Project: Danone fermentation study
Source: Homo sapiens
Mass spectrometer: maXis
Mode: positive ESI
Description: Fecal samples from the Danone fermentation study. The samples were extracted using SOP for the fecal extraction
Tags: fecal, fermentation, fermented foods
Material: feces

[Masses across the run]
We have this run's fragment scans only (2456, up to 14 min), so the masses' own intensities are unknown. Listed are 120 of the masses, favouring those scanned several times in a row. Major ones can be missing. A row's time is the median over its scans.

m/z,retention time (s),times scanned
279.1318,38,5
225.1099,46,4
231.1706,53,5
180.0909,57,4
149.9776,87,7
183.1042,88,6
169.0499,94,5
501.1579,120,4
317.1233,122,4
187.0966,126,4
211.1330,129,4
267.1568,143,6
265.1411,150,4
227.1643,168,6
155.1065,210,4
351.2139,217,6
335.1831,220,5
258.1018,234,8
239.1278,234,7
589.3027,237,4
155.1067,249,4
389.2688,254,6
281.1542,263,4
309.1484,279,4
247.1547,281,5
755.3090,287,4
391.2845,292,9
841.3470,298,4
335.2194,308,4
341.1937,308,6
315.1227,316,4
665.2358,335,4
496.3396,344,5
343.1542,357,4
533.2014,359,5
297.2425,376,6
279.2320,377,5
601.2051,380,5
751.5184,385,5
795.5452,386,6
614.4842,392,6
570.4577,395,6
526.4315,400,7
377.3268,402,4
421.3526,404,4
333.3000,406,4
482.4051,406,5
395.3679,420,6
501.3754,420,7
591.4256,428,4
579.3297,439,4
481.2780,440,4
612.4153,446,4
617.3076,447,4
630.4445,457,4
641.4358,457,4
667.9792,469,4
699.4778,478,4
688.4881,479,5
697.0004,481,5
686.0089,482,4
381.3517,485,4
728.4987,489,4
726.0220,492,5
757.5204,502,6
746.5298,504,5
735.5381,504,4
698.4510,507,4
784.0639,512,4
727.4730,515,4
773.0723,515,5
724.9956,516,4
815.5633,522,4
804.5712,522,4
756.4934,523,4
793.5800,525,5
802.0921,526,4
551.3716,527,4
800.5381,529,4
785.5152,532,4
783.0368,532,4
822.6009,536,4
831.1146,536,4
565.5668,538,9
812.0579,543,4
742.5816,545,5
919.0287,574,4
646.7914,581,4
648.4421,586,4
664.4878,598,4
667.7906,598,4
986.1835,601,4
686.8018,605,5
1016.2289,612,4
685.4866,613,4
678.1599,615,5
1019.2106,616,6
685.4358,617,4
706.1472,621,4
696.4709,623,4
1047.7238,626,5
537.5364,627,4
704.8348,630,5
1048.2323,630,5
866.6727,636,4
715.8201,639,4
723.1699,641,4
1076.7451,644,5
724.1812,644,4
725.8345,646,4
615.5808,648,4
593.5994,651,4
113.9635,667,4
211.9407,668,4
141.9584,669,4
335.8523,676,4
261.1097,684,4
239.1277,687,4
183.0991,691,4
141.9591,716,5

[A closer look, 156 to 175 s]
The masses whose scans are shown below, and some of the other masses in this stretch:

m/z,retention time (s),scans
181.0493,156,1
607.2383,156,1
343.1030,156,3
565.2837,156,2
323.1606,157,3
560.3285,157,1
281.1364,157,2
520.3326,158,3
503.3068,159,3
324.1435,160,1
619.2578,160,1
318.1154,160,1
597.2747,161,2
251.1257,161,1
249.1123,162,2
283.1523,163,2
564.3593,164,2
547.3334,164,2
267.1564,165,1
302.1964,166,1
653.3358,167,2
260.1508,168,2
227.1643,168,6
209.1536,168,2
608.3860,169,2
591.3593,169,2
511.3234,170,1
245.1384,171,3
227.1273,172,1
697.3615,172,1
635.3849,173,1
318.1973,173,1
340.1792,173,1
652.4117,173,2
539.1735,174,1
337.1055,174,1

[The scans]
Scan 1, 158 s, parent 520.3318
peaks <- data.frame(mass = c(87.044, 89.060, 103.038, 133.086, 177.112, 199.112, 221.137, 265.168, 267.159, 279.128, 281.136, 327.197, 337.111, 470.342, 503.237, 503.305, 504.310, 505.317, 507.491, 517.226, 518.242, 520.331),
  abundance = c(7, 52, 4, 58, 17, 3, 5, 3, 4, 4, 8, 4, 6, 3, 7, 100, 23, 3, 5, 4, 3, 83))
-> [M+NH4]+ of C22H46O12, probably undecaethylene glycol, OCCOCCOCCOCCOCCOCCOCCOCCOCCOCCOCCO. Confidence 0.83. Class: Organooxygen compounds.
Fragment ions:
87.044: C4H7O2+
89.060: C4H9O2+
133.086: C6H13O3+
177.112: C8H17O4+
221.137: C10H21O5+
503.305: C22H47O12+ loss of NH3
520.331: C22H50NO12+ (precursor)
Candidates for C22H46O12 [M+NH4]+, with the chance of each:
undecaethylene glycol, OCCOCCOCCOCCOCCOCCOCCOCCOCCOCCOCCO: 83%
not listed: 17%

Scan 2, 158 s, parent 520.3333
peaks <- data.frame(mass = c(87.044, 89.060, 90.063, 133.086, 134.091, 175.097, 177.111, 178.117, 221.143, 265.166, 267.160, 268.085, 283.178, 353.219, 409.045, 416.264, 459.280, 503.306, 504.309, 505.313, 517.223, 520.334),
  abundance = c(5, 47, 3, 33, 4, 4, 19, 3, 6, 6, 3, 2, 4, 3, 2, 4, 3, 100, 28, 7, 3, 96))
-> [M+NH4]+ of C22H46O12, probably undecaethylene glycol, OCCOCCOCCOCCOCCOCCOCCOCCOCCOCCOCCO. Confidence 0.84.
Fragment ions:
87.044: C4H7O2+
89.060: C4H9O2+
133.086: C6H13O3+
177.111: C8H17O4+
503.306: C22H47O12+ loss of NH3
520.334: C22H50NO12+ (precursor)
Candidates for C22H46O12 [M+NH4]+, with the chance of each:
undecaethylene glycol, OCCOCCOCCOCCOCCOCCOCCOCCOCCOCCOCCO: 84%
not listed: 16%

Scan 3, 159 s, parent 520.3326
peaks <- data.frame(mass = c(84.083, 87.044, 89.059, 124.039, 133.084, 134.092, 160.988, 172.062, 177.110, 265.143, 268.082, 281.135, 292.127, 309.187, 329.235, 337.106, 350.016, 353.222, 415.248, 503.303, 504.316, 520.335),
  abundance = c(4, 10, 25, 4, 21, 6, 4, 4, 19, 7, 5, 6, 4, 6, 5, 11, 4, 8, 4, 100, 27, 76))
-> [M+NH4]+ of C22H46O12, probably undecaethylene glycol, OCCOCCOCCOCCOCCOCCOCCOCCOCCOCCOCCO. A better scan would help confirm this. Confidence 0.85.
Fragment ions:
87.044: C4H7O2+
89.059: C4H9O2+
265.143: C15H21O4+
503.303: C22H47O12+ loss of NH3
520.335: C22H50NO12+ (precursor)
Candidates for C22H46O12 [M+NH4]+, with the chance of each:
undecaethylene glycol, OCCOCCOCCOCCOCCOCCOCCOCCOCCOCCOCCO: 85%
not listed: 15%

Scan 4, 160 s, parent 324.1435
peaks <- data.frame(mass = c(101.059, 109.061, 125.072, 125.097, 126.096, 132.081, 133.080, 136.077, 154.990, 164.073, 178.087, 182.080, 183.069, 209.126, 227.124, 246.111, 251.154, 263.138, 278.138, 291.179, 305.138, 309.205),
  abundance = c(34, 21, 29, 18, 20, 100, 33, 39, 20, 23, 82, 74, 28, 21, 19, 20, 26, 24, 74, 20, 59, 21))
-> Tentative composition C16H22NO6+.

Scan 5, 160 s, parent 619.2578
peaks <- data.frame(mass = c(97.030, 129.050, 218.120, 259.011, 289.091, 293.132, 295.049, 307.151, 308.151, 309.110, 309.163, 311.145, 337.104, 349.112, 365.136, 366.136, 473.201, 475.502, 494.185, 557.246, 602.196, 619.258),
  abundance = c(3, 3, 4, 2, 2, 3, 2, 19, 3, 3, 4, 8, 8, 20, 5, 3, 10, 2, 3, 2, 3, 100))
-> C26H44NaO15+; most likely C26H44O15 as [M+Na]+. No structure assigned. This ion alone may not settle the call. Confidence 0.88.
Fragment ions:
289.091: C12H17O8+
293.132: C23H17+
307.151: C15H24NaO5+
309.163: C24H21+
311.145: C14H24NaO6+
349.112: C14H21O10+
473.201: C22H33O11+
619.258: C26H44NaO15+ (precursor)

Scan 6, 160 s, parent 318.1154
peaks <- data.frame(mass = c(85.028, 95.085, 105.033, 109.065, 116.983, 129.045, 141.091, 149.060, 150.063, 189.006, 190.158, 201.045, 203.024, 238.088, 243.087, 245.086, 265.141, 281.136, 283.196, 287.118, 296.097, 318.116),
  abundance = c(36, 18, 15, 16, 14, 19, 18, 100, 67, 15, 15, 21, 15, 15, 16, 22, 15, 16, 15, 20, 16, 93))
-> Small ions: 141.091 C8H13O2+, 109.065 C7H9O+, 95.085 C7H11+, 85.028 C4H5O2+.

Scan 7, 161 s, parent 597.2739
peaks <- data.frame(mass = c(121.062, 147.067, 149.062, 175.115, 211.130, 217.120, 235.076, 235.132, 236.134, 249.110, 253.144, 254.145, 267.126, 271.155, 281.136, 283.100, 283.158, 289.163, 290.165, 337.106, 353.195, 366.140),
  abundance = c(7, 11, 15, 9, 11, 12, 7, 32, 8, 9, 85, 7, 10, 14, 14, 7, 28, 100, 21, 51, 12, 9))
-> Comes out with scan 5, and the two masses fit one molecule, C26H44O15, as [M+Na]+ there and [M+H]+ here. That would make the ion C26H45O15+.
Fragment ions:
235.076: C16H11O2+
235.132: C14H19O3+
253.144: C14H21O4+
289.163: C14H25O6+
353.195: C19H29O6+
Candidates for C26H44O15 [M+H]+, with the chance of each:
CC(CC=CCC(C)C(CC(=O)O)OC1OC(COC2OC(C)C(O)C(O)C2O)C(O)C(O)C1O)C(O)CC(=O)O: 28%
not listed: 72%

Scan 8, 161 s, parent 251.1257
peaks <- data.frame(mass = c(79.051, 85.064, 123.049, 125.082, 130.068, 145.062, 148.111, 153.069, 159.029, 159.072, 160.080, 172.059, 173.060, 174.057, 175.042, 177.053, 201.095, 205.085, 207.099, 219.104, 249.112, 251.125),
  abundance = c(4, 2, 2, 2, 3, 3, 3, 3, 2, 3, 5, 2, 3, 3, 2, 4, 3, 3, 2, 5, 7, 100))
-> Tentative composition C12H20NaO4+.

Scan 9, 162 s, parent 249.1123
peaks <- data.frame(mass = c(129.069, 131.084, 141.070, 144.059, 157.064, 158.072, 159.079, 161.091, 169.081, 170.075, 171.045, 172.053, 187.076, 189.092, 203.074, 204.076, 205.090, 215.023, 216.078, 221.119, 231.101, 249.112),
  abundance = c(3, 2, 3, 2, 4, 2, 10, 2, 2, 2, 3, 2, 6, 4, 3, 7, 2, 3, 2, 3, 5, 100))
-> Composition C14H17O4+; not identified further. A better scan would help confirm this.

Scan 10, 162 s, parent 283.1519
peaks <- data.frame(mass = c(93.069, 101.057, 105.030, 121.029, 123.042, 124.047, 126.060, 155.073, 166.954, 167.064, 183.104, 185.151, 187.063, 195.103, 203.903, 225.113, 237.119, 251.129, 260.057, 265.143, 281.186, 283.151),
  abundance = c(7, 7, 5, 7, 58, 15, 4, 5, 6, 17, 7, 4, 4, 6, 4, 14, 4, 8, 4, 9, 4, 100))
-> Unassigned.

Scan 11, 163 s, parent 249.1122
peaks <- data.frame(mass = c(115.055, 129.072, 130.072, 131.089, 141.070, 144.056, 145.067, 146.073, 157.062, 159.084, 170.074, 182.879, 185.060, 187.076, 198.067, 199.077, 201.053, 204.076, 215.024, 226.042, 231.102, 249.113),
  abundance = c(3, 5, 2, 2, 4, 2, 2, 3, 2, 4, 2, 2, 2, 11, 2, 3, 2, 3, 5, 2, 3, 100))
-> Tentative composition C14H17O4+.

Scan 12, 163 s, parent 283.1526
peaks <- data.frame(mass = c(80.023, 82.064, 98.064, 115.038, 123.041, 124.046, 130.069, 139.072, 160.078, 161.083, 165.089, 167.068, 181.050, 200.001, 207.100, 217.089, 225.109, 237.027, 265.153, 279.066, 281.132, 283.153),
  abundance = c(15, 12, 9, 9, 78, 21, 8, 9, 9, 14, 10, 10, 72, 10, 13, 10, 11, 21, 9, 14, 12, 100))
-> Tentative composition C15H23O5+. A better scan would help confirm this.

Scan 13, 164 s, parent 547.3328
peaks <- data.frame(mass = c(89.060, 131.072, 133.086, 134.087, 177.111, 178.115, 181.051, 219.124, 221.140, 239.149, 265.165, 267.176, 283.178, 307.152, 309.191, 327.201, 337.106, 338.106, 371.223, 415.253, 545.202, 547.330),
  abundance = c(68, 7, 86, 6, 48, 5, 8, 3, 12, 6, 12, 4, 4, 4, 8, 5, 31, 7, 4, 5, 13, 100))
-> [M+H]+ of C24H50O13; best candidate, uncertain: dodecaethylene glycol, OCCOCCOCCOCCOCCOCCOCCOCCOCCOCCOCCOCCO. Confidence 0.68. Class: Organooxygen compounds.
Fragment ions:
89.060: C4H9O2+
133.086: C6H13O3+
177.111: C8H17O4+
239.149: C10H23O6+
265.165: C12H25O6+
309.191: C14H29O7+
327.201: C14H31O8+
415.253: C18H39O10+
547.330: C24H51O13+ (precursor)
Candidates for C24H50O13 [M+H]+, with the chance of each:
dodecaethylene glycol, OCCOCCOCCOCCOCCOCCOCCOCCOCCOCCOCCOCCO: 68%
not listed: 32%

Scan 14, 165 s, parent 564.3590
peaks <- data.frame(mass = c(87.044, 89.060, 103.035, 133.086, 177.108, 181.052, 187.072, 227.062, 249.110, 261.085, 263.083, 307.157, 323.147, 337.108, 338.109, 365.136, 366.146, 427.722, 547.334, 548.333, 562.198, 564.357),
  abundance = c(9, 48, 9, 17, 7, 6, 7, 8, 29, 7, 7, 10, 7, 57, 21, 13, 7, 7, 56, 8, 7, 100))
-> Appears at about the same time as scan 13, and the two masses fit one molecule, C24H50O13, as [M+H]+ there and [M+NH4]+ here. So this ion is probably C24H54NO13+.

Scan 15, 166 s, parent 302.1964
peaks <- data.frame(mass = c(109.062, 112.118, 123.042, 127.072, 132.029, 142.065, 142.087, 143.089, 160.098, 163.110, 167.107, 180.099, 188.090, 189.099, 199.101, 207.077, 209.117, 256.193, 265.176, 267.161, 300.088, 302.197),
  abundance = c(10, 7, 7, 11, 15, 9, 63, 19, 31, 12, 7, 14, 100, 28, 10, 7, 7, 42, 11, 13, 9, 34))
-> Tentative composition C15H28NO5+. Confidence 0.87.
Fragment ions:
132.029: C4H6NO4+
142.065: C10H8N+
142.087: C7H12NO2+
167.107: C10H15O2+
188.090: C8H14NO4+
209.117: C12H17O3+
302.197: C15H28NO5+ (precursor)

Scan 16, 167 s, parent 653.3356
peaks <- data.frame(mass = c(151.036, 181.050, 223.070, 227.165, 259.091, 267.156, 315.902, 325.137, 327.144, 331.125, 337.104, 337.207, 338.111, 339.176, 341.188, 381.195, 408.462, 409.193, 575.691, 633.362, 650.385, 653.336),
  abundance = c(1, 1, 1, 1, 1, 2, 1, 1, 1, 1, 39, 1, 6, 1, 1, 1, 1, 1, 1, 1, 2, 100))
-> Tentative composition C28H54NaO15+. This ion alone may not settle the call. Confidence 0.73.
Fragment ions:
267.156: C13H24NaO4+
653.336: C28H54NaO15+ (precursor)

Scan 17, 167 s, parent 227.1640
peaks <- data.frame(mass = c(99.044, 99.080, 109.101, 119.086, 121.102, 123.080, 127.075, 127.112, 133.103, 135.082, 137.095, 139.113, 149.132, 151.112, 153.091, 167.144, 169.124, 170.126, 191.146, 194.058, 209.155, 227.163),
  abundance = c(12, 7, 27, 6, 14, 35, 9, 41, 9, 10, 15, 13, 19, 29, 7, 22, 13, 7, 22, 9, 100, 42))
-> C13H23O3+; most likely C13H22O3 as [M+H]+. No structure assigned. A better scan would help confirm this. Confidence 0.90.
Fragment ions:
99.044: C5H7O2+
99.080: C6H11O+
109.101: C8H13+
121.102: C9H13+
123.080: C8H11O+
127.075: C7H11O2+
127.112: C8H15O+
137.095: C9H13O+ loss of C4H10O2
149.132: C11H17+ loss of C2H6O3
151.112: C10H15O+ loss of C3H8O2
153.091: C9H13O2+ loss of C4H10O
227.163: C13H23O3+ (precursor)

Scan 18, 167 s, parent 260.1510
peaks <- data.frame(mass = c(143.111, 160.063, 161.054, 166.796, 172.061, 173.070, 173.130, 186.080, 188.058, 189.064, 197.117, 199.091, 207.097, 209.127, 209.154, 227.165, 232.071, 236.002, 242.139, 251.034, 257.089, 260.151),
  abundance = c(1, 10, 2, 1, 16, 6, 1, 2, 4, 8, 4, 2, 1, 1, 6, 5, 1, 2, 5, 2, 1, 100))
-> Likely 1,N6-Hydroxy-epoxyoctenal-adenine, CCCCCC(O)c1cnc2c3[nH]cnc3ncn12 or a close isomer (C13H17N5O, [M+H]+). Confidence 0.74. Class: Imidazopyrimidines.
Fragment ions:
160.063: C9H8N2O+•
172.061: C8H6N5+ loss of C5H12O
173.070: C10H9N2O+ loss of C3H9N3
189.064: C8H7N5O+•
242.139: C13H16N5+ loss of H2O
260.151: C13H18N5O+ (precursor)
Candidates for C13H17N5O [M+H]+, with the chance of each:
1,N6-Hydroxy-epoxyoctenal-adenine, CCCCCC(O)c1cnc2c3[nH]cnc3ncn12: 45%
not listed: 55%

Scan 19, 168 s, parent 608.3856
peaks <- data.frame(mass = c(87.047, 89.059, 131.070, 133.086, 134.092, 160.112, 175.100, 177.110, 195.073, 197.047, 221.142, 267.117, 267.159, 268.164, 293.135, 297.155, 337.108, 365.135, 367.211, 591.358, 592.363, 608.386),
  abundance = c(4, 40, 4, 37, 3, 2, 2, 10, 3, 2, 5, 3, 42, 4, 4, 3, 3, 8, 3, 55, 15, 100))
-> [M+NH4]+ of C26H54O14; best candidate, uncertain: HO-PEG13-OH, OCCOCCOCCOCCOCCOCCOCCOCCOCCOCCOCCOCCOCCO. Confidence 0.70.
Fragment ions:
89.059: C4H9O2+
131.070: C6H11O3+
133.086: C6H13O3+
267.117: C21H15+
267.159: C15H23O4+
591.358: C26H55O14+ loss of NH3
608.386: C26H58NO14+ (precursor)
Candidates for C26H54O14 [M+NH4]+, with the chance of each:
HO-PEG13-OH, OCCOCCOCCOCCOCCOCCOCCOCCOCCOCCOCCOCCOCCO: 70%
not listed: 30%

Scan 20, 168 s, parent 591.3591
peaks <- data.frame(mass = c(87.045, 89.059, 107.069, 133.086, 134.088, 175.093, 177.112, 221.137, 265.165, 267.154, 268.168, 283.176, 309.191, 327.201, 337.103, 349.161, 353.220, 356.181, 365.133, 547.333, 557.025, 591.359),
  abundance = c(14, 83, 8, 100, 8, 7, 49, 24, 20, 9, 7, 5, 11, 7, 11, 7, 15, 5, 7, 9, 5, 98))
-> Appears at about the same time as scan 19, and together they fit one molecule, C26H54O14, as [M+NH4]+ there and [M+H]+ here. [M+H]+ of C26H54O14, probably HO-PEG13-OH, OCCOCCOCCOCCOCCOCCOCCOCCOCCOCCOCCOCCOCCO. Confidence 0.89. Class: Organooxygen compounds.
Fragment ions:
87.045: C4H7O2+
89.059: C4H9O2+
133.086: C6H13O3+
177.112: C8H17O4+
221.137: C10H21O5+
265.165: C12H25O6+
283.176: C12H27O7+
309.191: C14H29O7+
327.201: C14H31O8+
547.333: C24H51O13+ loss of C2H4O
591.359: C26H55O14+ (precursor)
Candidates for C26H54O14 [M+H]+, with the chance of each:
HO-PEG13-OH, OCCOCCOCCOCCOCCOCCOCCOCCOCCOCCOCCOCCOCCO: 89%
not listed: 11%

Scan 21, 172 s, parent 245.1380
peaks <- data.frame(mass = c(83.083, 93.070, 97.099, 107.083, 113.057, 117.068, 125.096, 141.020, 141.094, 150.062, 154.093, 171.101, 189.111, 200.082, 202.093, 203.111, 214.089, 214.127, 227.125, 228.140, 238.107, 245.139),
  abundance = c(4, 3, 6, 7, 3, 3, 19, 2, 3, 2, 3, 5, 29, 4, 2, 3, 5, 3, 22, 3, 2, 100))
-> Composition C12H21O5+; not identified further.

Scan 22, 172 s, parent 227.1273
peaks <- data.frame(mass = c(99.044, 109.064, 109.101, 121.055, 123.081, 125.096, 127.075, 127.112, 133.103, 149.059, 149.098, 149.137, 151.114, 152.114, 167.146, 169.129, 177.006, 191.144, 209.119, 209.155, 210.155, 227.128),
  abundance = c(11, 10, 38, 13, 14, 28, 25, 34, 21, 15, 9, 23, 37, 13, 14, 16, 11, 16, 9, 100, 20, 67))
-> Tentative composition C12H19O4+.

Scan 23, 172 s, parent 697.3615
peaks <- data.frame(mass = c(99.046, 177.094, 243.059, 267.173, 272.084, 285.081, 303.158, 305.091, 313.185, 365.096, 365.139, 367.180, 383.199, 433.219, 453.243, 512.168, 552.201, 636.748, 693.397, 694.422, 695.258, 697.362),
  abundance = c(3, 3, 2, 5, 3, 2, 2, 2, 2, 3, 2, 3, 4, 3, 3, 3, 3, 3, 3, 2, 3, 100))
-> Composition C30H58NaO16+; not identified further. This ion alone may not settle the call.

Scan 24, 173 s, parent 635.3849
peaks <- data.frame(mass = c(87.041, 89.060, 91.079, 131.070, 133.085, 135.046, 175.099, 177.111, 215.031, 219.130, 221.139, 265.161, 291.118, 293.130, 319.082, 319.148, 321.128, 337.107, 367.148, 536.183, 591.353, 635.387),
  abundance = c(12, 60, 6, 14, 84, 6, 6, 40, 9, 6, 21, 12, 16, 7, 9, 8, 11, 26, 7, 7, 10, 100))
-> [M+H]+ of C28H58O15, probably HO-PEG14-OH, OCCOCCOCCOCCOCCOCCOCCOCCOCCOCCOCCOCCOCCOCCO. Confidence 0.74. Class: Organooxygen compounds.
Fragment ions:
89.060: C4H9O2+
131.070: C6H11O3+
133.085: C6H13O3+
177.111: C8H17O4+
221.139: C10H21O5+
635.387: C28H59O15+ (precursor)
Candidates for C28H58O15 [M+H]+, with the chance of each:
HO-PEG14-OH, OCCOCCOCCOCCOCCOCCOCCOCCOCCOCCOCCOCCOCCOCCO: 74%
not listed: 26%

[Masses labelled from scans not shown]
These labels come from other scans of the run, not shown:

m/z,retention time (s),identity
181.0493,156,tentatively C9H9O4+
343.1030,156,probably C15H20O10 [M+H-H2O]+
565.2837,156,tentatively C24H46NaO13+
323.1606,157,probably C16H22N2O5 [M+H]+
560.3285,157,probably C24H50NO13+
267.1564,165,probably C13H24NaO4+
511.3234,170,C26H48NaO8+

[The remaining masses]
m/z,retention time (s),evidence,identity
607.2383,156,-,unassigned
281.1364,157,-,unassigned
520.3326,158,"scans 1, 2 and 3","likely undecaethylene glycol, C22H46O12 [M+NH4]+, usually a lab contaminant"
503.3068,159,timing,"probably [M+H]+ of the molecule that gives 520.3326 (likely undecaethylene glycol), usually a lab contaminant"
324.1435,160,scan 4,tentatively C16H22NO6+
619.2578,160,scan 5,probably C26H44O15 [M+Na]+
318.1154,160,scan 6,unassigned
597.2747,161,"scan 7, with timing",probably [M+H]+ of the molecule that gives 619.2578 (C26H44O15)
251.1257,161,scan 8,tentatively C12H20NaO4+
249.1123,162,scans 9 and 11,probably C14H17O4+
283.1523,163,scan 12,tentatively C15H23O5+
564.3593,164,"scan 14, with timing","probably [M+NH4]+ of the molecule that gives 547.3334 (tentatively dodecaethylene glycol), usually a lab contaminant"
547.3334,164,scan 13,"tentatively dodecaethylene glycol, C24H50O13 [M+H]+, usually a lab contaminant"
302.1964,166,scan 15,tentatively C15H28NO5+
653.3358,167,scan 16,tentatively C28H54NaO15+
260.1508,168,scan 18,"likely 1,N6-Hydroxy-epoxyoctenal-adenine or an isomer, C13H17N5O [M+H]+"
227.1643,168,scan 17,probably C13H22O3 [M+H]+
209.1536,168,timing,probably [M+H-H2O]+ of the molecule that gives 227.1643 (C13H22O3)
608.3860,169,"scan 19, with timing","probably [M+NH4]+ of the molecule that gives 591.3593 (likely HO-PEG13-OH), usually a lab contaminant"
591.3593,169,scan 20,"likely HO-PEG13-OH, C26H54O14 [M+H]+, usually a lab contaminant"
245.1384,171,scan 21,probably C12H21O5+
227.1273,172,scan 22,tentatively C12H19O4+
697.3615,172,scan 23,probably C30H58NaO16+
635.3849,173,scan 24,"likely HO-PEG14-OH, C28H58O15 [M+H]+, usually a lab contaminant"
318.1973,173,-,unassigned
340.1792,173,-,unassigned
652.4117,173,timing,"probably [M+NH4]+ of the molecule that gives 635.3849 (likely HO-PEG14-OH), usually a lab contaminant"
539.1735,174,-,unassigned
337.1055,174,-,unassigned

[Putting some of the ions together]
- At 158 s, 2 masses probably come from one molecule, likely undecaethylene glycol (C22H46O12), usually a lab contaminant: 520.3326 [M+NH4]+ and 503.3068 [M+H]+.
- At 160 s, 2 masses probably come from one molecule, C26H44O15: 619.2578 [M+Na]+ and 597.2747 [M+H]+.
- At 164 s, 2 masses probably come from one molecule, tentatively dodecaethylene glycol (C24H50O13), usually a lab contaminant: 547.3334 [M+H]+ and 564.3593 [M+NH4]+.
- At 168 s, 2 masses probably come from one molecule, C13H22O3: 227.1643 [M+H]+ and 209.1536 [M+H-H2O]+.
- At 169 s, 2 masses probably come from one molecule, likely HO-PEG13-OH (C26H54O14), usually a lab contaminant: 591.3593 [M+H]+ and 608.3860 [M+NH4]+.
- At 173 s, 2 masses probably come from one molecule, likely HO-PEG14-OH (C28H58O15), usually a lab contaminant: 635.3849 [M+H]+ and 652.4117 [M+NH4]+.